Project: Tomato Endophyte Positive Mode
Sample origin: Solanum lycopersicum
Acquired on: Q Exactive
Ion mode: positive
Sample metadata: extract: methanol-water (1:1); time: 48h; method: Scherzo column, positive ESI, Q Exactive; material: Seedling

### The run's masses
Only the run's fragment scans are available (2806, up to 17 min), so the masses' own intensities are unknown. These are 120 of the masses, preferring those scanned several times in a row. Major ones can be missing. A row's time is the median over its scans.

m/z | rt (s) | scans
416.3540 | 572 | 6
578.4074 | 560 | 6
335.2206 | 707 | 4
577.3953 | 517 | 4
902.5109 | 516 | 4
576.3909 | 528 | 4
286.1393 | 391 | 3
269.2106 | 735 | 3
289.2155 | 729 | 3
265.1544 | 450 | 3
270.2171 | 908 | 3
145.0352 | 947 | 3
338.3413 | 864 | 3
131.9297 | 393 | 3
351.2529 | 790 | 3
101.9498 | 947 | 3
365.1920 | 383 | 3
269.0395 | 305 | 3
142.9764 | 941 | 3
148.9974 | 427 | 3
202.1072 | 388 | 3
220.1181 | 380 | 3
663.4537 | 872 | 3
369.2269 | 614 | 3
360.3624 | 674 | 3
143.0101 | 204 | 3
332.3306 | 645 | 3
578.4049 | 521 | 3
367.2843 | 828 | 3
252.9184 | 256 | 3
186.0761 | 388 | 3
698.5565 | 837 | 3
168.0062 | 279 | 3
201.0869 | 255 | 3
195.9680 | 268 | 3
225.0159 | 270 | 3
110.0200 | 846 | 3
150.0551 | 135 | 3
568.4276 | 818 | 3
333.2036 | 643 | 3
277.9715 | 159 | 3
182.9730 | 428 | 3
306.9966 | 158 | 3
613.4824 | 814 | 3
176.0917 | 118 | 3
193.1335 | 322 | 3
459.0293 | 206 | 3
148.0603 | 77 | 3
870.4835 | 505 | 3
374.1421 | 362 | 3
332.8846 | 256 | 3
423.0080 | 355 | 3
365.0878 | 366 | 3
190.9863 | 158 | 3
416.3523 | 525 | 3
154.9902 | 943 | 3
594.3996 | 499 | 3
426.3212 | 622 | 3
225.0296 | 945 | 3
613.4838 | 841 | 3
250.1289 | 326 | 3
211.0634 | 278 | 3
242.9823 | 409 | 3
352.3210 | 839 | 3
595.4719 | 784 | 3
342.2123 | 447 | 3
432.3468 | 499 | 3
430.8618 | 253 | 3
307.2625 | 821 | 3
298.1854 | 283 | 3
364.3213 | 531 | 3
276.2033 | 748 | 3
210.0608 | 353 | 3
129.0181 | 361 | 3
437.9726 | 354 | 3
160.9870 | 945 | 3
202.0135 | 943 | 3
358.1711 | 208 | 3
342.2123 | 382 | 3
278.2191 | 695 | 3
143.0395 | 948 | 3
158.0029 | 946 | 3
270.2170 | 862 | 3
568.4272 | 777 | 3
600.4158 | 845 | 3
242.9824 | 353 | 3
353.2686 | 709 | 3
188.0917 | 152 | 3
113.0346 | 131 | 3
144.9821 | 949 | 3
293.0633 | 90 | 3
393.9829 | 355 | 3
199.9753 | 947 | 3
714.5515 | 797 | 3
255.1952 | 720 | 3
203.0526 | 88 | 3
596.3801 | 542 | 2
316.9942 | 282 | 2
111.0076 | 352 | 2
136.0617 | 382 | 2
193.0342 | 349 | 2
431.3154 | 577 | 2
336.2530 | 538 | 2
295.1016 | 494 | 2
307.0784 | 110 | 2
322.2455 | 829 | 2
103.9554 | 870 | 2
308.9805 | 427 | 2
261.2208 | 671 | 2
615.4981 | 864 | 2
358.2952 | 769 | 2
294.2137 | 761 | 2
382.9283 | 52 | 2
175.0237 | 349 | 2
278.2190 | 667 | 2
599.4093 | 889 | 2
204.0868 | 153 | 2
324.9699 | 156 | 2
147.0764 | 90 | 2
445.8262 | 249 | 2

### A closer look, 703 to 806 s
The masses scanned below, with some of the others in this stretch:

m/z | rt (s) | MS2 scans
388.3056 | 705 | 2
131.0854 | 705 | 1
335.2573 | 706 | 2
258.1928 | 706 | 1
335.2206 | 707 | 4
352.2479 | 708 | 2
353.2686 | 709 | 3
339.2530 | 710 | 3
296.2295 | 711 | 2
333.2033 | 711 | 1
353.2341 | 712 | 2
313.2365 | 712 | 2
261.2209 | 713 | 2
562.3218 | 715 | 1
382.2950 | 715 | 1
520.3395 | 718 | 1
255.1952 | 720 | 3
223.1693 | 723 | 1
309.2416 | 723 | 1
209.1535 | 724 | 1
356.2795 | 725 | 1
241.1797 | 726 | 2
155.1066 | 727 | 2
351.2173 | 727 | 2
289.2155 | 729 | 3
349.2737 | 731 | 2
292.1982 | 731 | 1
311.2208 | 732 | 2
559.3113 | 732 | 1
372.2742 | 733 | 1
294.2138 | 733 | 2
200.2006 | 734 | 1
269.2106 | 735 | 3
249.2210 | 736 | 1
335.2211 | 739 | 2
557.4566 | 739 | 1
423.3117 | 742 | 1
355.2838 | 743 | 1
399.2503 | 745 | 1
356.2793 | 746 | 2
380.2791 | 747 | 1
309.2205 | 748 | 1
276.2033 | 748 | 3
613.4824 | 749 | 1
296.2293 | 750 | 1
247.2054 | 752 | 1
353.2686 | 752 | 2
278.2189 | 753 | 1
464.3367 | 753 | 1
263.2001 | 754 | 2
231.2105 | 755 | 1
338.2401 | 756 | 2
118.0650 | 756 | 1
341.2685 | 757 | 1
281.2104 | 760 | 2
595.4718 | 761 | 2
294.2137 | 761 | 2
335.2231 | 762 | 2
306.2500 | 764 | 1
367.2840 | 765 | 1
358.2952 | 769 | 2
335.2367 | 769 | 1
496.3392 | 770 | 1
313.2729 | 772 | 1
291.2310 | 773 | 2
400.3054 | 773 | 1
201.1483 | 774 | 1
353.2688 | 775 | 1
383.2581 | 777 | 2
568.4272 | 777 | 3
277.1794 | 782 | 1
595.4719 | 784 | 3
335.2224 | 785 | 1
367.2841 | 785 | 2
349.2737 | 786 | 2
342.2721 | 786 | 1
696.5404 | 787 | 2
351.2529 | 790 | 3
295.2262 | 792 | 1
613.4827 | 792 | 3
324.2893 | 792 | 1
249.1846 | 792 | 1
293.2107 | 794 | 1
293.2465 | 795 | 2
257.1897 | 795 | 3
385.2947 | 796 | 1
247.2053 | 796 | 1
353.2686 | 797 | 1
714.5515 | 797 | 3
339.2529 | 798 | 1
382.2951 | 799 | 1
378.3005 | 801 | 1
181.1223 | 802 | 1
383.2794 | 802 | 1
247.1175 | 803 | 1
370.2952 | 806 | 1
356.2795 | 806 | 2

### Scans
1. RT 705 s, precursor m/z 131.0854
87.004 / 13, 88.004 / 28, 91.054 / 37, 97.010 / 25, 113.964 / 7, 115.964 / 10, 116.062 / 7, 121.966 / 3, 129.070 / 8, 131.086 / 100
Best ion formula, uncertain: C10H11+.

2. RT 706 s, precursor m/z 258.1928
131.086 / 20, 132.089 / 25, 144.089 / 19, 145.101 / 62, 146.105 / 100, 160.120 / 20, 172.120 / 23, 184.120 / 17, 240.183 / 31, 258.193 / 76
Best ion formula, uncertain: C18H25O+. The selected precursor is its M+1 isotope peak.

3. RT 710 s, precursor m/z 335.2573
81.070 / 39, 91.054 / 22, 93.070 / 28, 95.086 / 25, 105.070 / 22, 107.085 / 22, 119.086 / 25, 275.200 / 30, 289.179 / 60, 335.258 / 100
Best ion formula, uncertain: C21H35O3+. Estimated probability 0.78.
Peak assignments:
- 81.070 = C6H9+
- 91.054 = C7H7+
- 93.070 = C7H9+
- 95.086 = C7H11+
- 105.070 = C8H9+
- 107.085 = C8H11+
- 119.086 = C9H11+
- 275.200 = C18H27O2+ (loss of C3H8O)
- 335.258 = precursor

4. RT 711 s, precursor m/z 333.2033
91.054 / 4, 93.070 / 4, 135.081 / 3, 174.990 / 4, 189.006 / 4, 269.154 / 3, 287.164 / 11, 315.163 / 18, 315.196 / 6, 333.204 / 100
Ion C18H30NaO4+, likely [M+Na]+ of C18H30O4; structure open.

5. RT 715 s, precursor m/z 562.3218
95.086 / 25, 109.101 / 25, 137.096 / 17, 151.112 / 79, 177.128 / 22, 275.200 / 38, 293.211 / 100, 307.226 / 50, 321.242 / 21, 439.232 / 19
Ion C27H48NO11+, likely [M+NH4]+ of C27H44O11; structure open. Estimated probability 0.78.
Peak assignments:
- 95.086 = C7H11+
- 109.101 = C8H13+
- 137.096 = C9H13O+
- 151.112 = C10H15O+
- 177.128 = C12H17O+
- 275.200 = C18H27O2+
- 293.211 = C18H29O3+
- 307.226 = C19H31O3+
- 321.242 = C20H33O3+

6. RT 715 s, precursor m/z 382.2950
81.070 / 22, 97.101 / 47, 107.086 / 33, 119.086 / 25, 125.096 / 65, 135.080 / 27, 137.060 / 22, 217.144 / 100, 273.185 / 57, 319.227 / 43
Ion C22H40NO4+, likely [M+NH4]+ of C22H36O4; structure open. Estimated probability 0.74.
Peak assignments:
- 81.070 = C6H9+
- 97.101 = C7H13+
- 107.086 = C8H11+
- 119.086 = C9H11+
- 125.096 = C8H13O+
- 135.080 = C9H11O+
- 137.060 = C8H9O2+
- 217.144 = C11H21O4+
- 319.227 = C20H31O3+

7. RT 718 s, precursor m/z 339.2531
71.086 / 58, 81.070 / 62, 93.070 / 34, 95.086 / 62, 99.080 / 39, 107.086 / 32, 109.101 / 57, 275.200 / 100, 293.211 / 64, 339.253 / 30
A weak lead: FA 18:3;O2 ethyl ester, C20H34O4, [M+H]+. Estimated probability 0.50.
Peak assignments:
- 71.086 = C5H11+
- 81.070 = C6H9+
- 93.070 = C7H9+
- 95.086 = C7H11+
- 99.080 = C6H11O+
- 107.086 = C8H11+
- 109.101 = C8H13+
- 275.200 = C18H27O2+
- 293.211 = C18H29O3+ (loss of C2H6O)
- 339.253 = precursor

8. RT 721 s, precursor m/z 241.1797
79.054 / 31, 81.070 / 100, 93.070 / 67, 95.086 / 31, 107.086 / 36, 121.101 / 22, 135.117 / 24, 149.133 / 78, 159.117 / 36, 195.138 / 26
A weak lead: FA 12:2;O ethyl ester, C14H24O3, [M+H]+. Estimated probability 0.58.
Peak assignments:
- 79.054 = C6H7+
- 81.070 = C6H9+
- 93.070 = C7H9+
- 95.086 = C7H11+
- 107.086 = C8H11+
- 135.117 = C10H15+
- 149.133 = C11H17+ (loss of C3H8O3)
- 159.117 = C12H15+
- 195.138 = C12H19O2+ (loss of C2H6O)

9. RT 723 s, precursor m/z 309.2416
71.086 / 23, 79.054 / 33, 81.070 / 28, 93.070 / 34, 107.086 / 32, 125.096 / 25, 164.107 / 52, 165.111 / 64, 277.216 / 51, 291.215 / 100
The ion is C19H33O3+. Estimated probability 0.97. Likely class: Fatty Acyls. A better scan would help confirm this.
Peak assignments:
- 71.086 = C5H11+
- 79.054 = C6H7+
- 81.070 = C6H9+
- 93.070 = C7H9+
- 107.086 = C8H11+
- 125.096 = C8H13O+
- 277.216 = C18H29O2+ (loss of CH4O)

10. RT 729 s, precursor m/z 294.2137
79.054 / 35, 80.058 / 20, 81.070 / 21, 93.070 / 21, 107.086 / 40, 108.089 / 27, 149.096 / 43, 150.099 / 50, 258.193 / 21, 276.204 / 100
The ion is C18H29O3+. The selected precursor is its M+1 isotope peak.

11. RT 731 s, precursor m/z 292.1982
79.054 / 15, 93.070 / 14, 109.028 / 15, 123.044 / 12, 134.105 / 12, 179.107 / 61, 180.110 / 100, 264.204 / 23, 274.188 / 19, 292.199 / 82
Best ion formula, uncertain: C18H27O3+. The selected precursor is its M+1 isotope peak. Estimated probability 0.82.

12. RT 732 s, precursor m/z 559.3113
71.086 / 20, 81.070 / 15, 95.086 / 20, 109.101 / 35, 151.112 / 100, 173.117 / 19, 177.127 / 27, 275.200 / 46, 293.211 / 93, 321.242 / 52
Best ion formula, uncertain: C28H47O11+. Estimated probability 0.78.
Peak assignments:
- 71.086 = C5H11+
- 81.070 = C6H9+
- 95.086 = C7H11+
- 109.101 = C8H13+
- 151.112 = C10H15O+
- 173.117 = C9H17O3+
- 177.127 = C12H17O+
- 275.200 = C18H27O2+
- 293.211 = C18H29O3+
- 321.242 = C20H33O3+

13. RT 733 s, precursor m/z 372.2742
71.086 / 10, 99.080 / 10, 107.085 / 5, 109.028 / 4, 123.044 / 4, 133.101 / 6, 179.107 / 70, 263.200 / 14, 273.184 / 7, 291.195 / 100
Ion C20H38NO5+, likely [M+NH4]+ of C20H34O5; structure open. Estimated probability 0.84.
Peak assignments:
- 71.086 = C5H11+
- 99.080 = C6H11O+
- 107.085 = C8H11+
- 109.028 = C6H5O2+
- 123.044 = C7H7O2+
- 133.101 = C10H13+
- 179.107 = C11H15O2+
- 263.200 = C17H27O2+
- 273.184 = C18H25O2+
- 291.195 = C18H27O3+

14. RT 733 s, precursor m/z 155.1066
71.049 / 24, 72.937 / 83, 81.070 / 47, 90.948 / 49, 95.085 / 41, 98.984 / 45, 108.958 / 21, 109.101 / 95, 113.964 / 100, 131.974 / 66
Ion C9H15O2+, likely [M+H]+ of C9H14O2; structure open. Some main peaks are unassigned, so the spectrum may be mixed.

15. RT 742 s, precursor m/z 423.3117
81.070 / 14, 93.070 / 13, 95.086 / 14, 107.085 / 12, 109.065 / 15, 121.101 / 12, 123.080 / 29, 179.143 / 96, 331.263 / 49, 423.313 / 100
Ion C25H43O5+, likely [M+H]+ of C25H42O5; structure open. Estimated probability 0.83.
Possible structures for C25H42O5 [M+H]+ (probability):
- CCCCCc1oc(C=CCCCCCCCCC(=O)OCC(O)CO)c(C)c1C (in silico) (16%)
- other (84%)
Peak assignments:
- 81.070 = C6H9+
- 93.070 = C7H9+
- 95.086 = C7H11+
- 107.085 = C8H11+
- 109.065 = C7H9O+
- 123.080 = C8H11O+
- 179.143 = C12H19O+
- 331.263 = C22H35O2+ (loss of C3H8O3)
- 423.313 = precursor

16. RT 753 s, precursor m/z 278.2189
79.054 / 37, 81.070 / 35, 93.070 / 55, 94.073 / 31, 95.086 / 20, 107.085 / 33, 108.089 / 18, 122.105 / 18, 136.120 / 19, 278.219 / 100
Best ion formula, uncertain: C18H29O2+. The selected precursor is its M+1 isotope peak. Estimated probability 0.88.

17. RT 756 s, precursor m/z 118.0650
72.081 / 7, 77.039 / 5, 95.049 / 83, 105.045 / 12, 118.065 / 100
Best ion formula, uncertain: C8H8N+. A better scan would help confirm this.

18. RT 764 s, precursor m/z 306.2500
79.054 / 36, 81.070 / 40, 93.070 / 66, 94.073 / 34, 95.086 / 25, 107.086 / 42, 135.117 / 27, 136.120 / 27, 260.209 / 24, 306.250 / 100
Best ion formula, uncertain: C20H33O2+. The selected precursor is its M+1 isotope peak. Estimated probability 0.85.

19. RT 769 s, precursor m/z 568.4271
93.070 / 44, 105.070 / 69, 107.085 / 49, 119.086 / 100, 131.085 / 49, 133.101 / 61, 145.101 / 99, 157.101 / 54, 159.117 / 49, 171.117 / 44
Small ions: 171.117 C13H15+, 159.117 C12H15+, 157.101 C12H13+, 145.101 C11H13+, 133.101 C10H13+, 131.085 C10H11+, 119.086 C9H11+, 107.085 C8H11+, 105.070 C8H9+, 93.070 C7H9+. Formula candidates: C36H59NO2P+ 0.14. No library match.

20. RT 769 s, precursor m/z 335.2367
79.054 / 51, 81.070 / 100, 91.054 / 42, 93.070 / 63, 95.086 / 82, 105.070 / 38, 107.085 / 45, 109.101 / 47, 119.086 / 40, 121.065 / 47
Formula candidates: C24H31O+ 0.84. Assuming C24H31O+: assigned product ions: 121.065 C8H9O+, 119.086 C9H11+, 109.101 C8H13+, 107.085 C8H11+, 105.070 C8H9+, 95.086 C7H11+, 93.070 C7H9+, 91.054 C7H7+, 81.070 C6H9+, 79.054 C6H7+. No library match.

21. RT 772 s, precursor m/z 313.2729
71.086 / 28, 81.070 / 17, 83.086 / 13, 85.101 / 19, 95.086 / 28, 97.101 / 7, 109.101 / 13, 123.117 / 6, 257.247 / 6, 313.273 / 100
The ion is C19H37O3+. Estimated probability 1.00. Likely class: Glycerolipids.
Peak assignments:
- 71.086 = C5H11+
- 81.070 = C6H9+
- 83.086 = C6H11+
- 85.101 = C6H13+
- 95.086 = C7H11+
- 97.101 = C7H13+
- 109.101 = C8H13+
- 123.117 = C9H15+
- 257.247 = C16H33O2+ (loss of C3H4O)
- 313.273 = precursor

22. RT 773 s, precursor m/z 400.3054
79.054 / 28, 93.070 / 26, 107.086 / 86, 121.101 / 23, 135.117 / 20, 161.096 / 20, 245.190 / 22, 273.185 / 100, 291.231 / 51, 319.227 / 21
Ion C22H42NO5+, likely [M+NH4]+ of C22H38O5; structure open. Estimated probability 0.93. Likely class: Fatty Acyls.
Peak assignments:
- 79.054 = C6H7+
- 93.070 = C7H9+
- 107.086 = C8H11+
- 135.117 = C10H15+
- 161.096 = C11H13O+
- 291.231 = C19H31O2+
- 319.227 = C20H31O3+

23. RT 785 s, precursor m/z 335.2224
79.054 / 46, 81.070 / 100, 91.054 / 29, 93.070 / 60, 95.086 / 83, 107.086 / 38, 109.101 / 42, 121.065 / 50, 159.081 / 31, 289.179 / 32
The ion is C20H31O4+. A better scan would help confirm this. Estimated probability 0.95.
Peak assignments:
- 79.054 = C6H7+
- 81.070 = C6H9+
- 91.054 = C7H7+
- 93.070 = C7H9+
- 95.086 = C7H11+
- 107.086 = C8H11+
- 109.101 = C8H13+
- 121.065 = C8H9O+
- 159.081 = C11H11O+
- 289.179 = C18H25O3+ (loss of C2H6O)

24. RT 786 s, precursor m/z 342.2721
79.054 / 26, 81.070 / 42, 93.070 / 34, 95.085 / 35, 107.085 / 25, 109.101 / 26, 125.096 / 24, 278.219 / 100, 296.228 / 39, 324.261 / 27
Ion C20H37O4+, likely [M+H]+ of C20H36O4; structure open. The selected precursor is its M+1 isotope peak. Estimated probability 0.77.

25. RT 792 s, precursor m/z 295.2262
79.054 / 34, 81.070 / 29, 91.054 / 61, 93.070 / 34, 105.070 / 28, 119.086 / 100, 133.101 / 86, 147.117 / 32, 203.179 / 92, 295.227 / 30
The ion is C18H31O3+. Estimated probability 1.00.
Peak assignments:
- 79.054 = C6H7+
- 81.070 = C6H9+
- 91.054 = C7H7+
- 93.070 = C7H9+
- 105.070 = C8H9+
- 119.086 = C9H11+
- 133.101 = C10H13+
- 147.117 = C11H15+
- 203.179 = C15H23+ (loss of C3H8O3)
- 295.227 = precursor

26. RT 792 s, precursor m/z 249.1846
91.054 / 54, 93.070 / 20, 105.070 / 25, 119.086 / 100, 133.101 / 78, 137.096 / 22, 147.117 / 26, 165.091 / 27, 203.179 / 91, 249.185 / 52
The ion is C16H25O2+. Estimated probability 1.00.
Peak assignments:
- 91.054 = C7H7+
- 93.070 = C7H9+
- 105.070 = C8H9+
- 119.086 = C9H11+
- 133.101 = C10H13+
- 137.096 = C9H13O+
- 147.117 = C11H15+
- 165.091 = C10H13O2+ (loss of C6H12)
- 203.179 = C15H23+ (loss of CH2O2)
- 249.185 = precursor

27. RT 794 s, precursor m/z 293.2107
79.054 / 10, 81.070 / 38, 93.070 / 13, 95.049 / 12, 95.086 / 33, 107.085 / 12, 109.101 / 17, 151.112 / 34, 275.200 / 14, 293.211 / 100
The ion is C18H29O3+. Estimated probability 1.00.
Peak assignments:
- 79.054 = C6H7+
- 81.070 = C6H9+
- 93.070 = C7H9+
- 95.049 = C6H7O+
- 95.086 = C7H11+
- 107.085 = C8H11+
- 109.101 = C8H13+
- 151.112 = C10H15O+
- 275.200 = C18H27O2+ (loss of H2O)
- 293.211 = precursor

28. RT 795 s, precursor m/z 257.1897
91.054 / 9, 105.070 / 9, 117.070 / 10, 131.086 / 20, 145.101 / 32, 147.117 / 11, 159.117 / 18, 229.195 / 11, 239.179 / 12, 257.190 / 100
The ion is C18H25O+. Estimated probability 1.00.
Peak assignments:
- 91.054 = C7H7+
- 105.070 = C8H9+
- 117.070 = C9H9+
- 131.086 = C10H11+
- 145.101 = C11H13+
- 147.117 = C11H15+
- 159.117 = C12H15+ (loss of C6H10O)
- 229.195 = C17H25+ (loss of CO)
- 239.179 = C18H23+ (loss of H2O)
- 257.190 = precursor

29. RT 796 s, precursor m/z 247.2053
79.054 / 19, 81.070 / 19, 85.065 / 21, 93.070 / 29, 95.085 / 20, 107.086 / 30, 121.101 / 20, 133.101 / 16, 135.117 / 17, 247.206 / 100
The ion is C17H27O+. Estimated probability 1.00.
Peak assignments:
- 79.054 = C6H7+
- 81.070 = C6H9+
- 85.065 = C5H9O+
- 93.070 = C7H9+
- 95.085 = C7H11+
- 107.086 = C8H11+
- 133.101 = C10H13+
- 135.117 = C10H15+
- 247.206 = precursor

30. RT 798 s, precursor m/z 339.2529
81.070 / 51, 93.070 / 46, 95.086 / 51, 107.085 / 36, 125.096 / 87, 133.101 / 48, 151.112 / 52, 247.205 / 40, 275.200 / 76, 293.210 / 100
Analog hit: FA 18:2;O3 | [M+H-H2O]+ | delta +28.0313 | +C2H4. 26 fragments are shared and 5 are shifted. That gives C20H35O4+. Treat the relationship as a lead only.
Peak assignments:
- 81.070 = C6H9+
- 93.070 = C7H9+
- 95.086 = C7H11+
- 107.085 = C8H11+
- 125.096 = C8H13O+
- 133.101 = C10H13+
- 151.112 = C10H15O+
- 275.200 = C18H27O2+
- 293.210 = C18H29O3+ (loss of C2H6O)

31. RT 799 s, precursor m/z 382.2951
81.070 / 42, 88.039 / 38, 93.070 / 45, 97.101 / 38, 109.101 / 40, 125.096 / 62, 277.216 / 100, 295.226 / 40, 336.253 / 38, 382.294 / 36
Best ion formula, uncertain: C22H40NO4+. Estimated probability 0.50.
Peak assignments:
- 81.070 = C6H9+
- 88.039 = C3H6NO2+
- 93.070 = C7H9+
- 97.101 = C7H13+
- 109.101 = C8H13+
- 125.096 = C8H13O+
- 277.216 = C18H29O2+
- 295.226 = C18H31O3+ (loss of C4H9NO)
- 336.253 = C20H34NO3+ (loss of C2H6O)
- 382.294 = precursor

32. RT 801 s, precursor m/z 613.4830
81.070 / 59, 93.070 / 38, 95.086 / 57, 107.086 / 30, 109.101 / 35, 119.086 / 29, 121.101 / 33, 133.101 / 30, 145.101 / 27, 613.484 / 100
Ion C39H65O5+, likely [M+H]+ of C39H64O5; structure open. Estimated probability 0.95.
Peak assignments:
- 81.070 = C6H9+
- 93.070 = C7H9+
- 95.086 = C7H11+
- 107.086 = C8H11+
- 109.101 = C8H13+
- 119.086 = C9H11+
- 133.101 = C10H13+
- 145.101 = C11H13+
- 613.484 = precursor

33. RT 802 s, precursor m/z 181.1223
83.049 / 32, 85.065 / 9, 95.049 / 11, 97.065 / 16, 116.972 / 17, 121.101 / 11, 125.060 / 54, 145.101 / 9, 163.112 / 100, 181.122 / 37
Ion C11H17O2+, likely [M+H]+ of C11H16O2; structure open. Estimated probability 0.95.
Possible structures for C11H16O2 [M+H]+ (probability):
- 3-methyl-1-(7-oxabicyclo[2.2.1]heptan-2-yl)but-2-en-1-one, CC(C)=CC(=O)C1CC2CCC1O2 (10%)
- 2,2-dimethyl-5,6,7,8-tetrahydro-3H-chromen-4-one, CC1(C)CC(=O)C2=C(CCCC2)O1 (6%)
- CC(C)=CC(=O)CC1CCCC1=O (in silico) (3%)
- other (81%)
Peak assignments:
- 83.049 = C5H7O+ (loss of C6H10O)
- 85.065 = C5H9O+ (loss of C6H8O)
- 95.049 = C6H7O+ (loss of C5H10O)
- 97.065 = C6H9O+ (loss of C5H8O)
- 125.060 = C7H9O2+ (loss of C4H8)
- 145.101 = C11H13+ (loss of 2 H2O)
- 163.112 = C11H15O+ (loss of H2O)
- 181.122 = precursor

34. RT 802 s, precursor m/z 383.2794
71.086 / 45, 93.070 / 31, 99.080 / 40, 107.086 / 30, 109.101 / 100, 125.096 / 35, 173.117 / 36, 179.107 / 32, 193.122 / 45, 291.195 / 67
The ion is C22H39O5+. Estimated probability 0.99. Likely class: Fatty Acyls.
Peak assignments:
- 71.086 = C5H11+
- 93.070 = C7H9+
- 99.080 = C6H11O+
- 107.086 = C8H11+
- 109.101 = C8H13+
- 125.096 = C8H13O+
- 173.117 = C9H17O3+
- 179.107 = C11H15O2+
- 193.122 = C12H17O2+

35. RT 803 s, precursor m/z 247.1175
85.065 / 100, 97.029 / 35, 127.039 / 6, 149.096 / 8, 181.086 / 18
The ion is C11H19O6+. Estimated probability 0.99.
Peak assignments:
- 85.065 = C5H9O+
- 97.029 = C5H5O2+
- 127.039 = C6H7O3+
- 149.096 = C10H13O+
- 181.086 = C10H13O3+

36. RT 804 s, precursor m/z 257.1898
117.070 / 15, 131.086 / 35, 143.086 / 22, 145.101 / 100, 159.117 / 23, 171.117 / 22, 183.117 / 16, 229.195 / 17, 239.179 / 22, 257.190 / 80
The ion is C18H25O+. Estimated probability 1.00.
Peak assignments:
- 117.070 = C9H9+
- 131.086 = C10H11+
- 143.086 = C11H11+
- 145.101 = C11H13+
- 159.117 = C12H15+ (loss of C6H10O)
- 171.117 = C13H15+ (loss of C5H10O)
- 183.117 = C14H15+ (loss of C4H10O)
- 229.195 = C17H25+ (loss of CO)
- 239.179 = C18H23+ (loss of H2O)
- 257.190 = precursor

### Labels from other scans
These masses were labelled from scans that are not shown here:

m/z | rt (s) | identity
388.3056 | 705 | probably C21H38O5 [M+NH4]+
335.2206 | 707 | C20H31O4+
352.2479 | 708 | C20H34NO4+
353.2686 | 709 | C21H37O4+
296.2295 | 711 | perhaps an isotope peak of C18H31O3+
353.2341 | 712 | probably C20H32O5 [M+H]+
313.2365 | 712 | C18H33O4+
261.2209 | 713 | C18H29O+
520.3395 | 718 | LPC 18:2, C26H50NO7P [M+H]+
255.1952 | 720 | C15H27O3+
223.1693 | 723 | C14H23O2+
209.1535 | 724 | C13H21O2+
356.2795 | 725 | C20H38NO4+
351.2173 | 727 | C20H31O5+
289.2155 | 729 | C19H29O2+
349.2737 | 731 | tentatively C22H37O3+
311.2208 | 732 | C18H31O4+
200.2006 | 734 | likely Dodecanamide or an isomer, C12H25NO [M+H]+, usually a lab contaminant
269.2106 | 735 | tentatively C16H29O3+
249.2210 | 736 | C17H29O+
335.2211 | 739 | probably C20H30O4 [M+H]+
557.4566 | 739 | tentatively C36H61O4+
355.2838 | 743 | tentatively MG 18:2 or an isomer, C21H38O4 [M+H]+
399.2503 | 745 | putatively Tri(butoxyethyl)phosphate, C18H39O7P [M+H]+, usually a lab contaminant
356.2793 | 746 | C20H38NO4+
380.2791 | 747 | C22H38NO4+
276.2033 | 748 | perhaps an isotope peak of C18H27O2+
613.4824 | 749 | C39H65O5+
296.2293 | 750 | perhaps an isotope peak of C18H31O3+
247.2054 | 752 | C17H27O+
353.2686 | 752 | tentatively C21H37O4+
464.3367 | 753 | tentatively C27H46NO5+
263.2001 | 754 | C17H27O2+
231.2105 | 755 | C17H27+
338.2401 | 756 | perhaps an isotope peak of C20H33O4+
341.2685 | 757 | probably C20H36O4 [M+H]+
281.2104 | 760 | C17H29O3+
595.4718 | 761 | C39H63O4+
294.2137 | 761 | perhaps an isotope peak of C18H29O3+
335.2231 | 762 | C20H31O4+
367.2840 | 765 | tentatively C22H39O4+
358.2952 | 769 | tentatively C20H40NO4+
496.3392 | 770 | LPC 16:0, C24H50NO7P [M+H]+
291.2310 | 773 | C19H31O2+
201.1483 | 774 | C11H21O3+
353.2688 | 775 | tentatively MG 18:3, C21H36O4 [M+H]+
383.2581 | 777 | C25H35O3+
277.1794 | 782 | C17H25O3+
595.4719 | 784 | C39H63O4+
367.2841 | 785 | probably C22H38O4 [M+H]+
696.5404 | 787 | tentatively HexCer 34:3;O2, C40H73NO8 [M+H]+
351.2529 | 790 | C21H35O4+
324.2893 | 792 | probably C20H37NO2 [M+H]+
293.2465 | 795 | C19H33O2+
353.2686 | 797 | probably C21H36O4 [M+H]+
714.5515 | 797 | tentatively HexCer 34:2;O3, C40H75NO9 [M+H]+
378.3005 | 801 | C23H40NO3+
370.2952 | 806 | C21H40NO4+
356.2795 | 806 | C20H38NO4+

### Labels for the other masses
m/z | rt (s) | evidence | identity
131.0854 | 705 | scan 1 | tentatively C10H11+
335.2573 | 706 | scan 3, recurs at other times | tentatively C21H35O3+ (perhaps background, or a peak's tail)
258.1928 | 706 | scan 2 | perhaps an isotope peak of C18H25O+
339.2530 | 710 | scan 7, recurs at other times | tentatively FA 18:3;O2 ethyl ester, C20H34O4 [M+H]+ (perhaps background, or a peak's tail)
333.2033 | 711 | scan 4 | probably C18H30O4 [M+Na]+
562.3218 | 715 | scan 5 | probably C27H44O11 [M+NH4]+
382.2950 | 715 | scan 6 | probably C22H36O4 [M+NH4]+
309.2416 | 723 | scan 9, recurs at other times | probably C19H33O3+ (perhaps background, or a peak's tail)
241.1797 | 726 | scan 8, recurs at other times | tentatively FA 12:2;O ethyl ester, C14H24O3 [M+H]+ (perhaps background, or a peak's tail)
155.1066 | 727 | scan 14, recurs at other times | probably C9H14O2 [M+H]+ (the spectrum may be mixed) (perhaps background, or a peak's tail)
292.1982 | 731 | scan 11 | perhaps an isotope peak of C18H27O3+
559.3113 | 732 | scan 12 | tentatively C28H47O11+
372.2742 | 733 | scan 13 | probably C20H34O5 [M+NH4]+
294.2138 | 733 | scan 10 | perhaps an isotope peak of C18H29O3+
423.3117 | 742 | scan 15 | probably C25H42O5 [M+H]+
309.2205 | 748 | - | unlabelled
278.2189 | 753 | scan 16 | perhaps an isotope peak of C18H29O2+
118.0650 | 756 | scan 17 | tentatively C8H8N+
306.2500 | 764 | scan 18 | perhaps an isotope peak of C20H33O2+
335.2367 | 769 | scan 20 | unlabelled
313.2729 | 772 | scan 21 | C19H37O3+
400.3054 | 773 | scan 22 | probably C22H38O5 [M+NH4]+
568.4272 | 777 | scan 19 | unlabelled
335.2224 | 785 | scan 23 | probably C20H31O4+
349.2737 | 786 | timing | probably [M+H-H2O]+ of the molecule that gives 367.2841 (C22H38O4)
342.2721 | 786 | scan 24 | perhaps an isotope peak of C20H37O4+
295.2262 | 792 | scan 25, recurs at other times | C18H31O3+ (perhaps background, or a peak's tail)
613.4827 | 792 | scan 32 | probably C39H64O5 [M+H]+
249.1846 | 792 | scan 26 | C16H25O2+
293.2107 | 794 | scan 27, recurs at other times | C18H29O3+ (perhaps background, or a peak's tail)
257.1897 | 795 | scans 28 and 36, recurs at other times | C18H25O+ (perhaps background, or a peak's tail)
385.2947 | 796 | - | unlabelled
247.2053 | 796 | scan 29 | C17H27O+
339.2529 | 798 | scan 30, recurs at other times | C20H35O4+ (perhaps background, or a peak's tail)
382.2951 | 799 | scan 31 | tentatively C22H40NO4+
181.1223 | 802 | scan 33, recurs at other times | probably C11H16O2 [M+H]+ (perhaps background, or a peak's tail)
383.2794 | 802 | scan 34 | C22H39O5+
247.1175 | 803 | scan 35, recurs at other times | C11H19O6+ (perhaps background, or a peak's tail)

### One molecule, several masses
- At 785 s, 2 masses probably come from one molecule, C22H38O4: 367.2841 [M+H]+ and 349.2737 [M+H-H2O]+.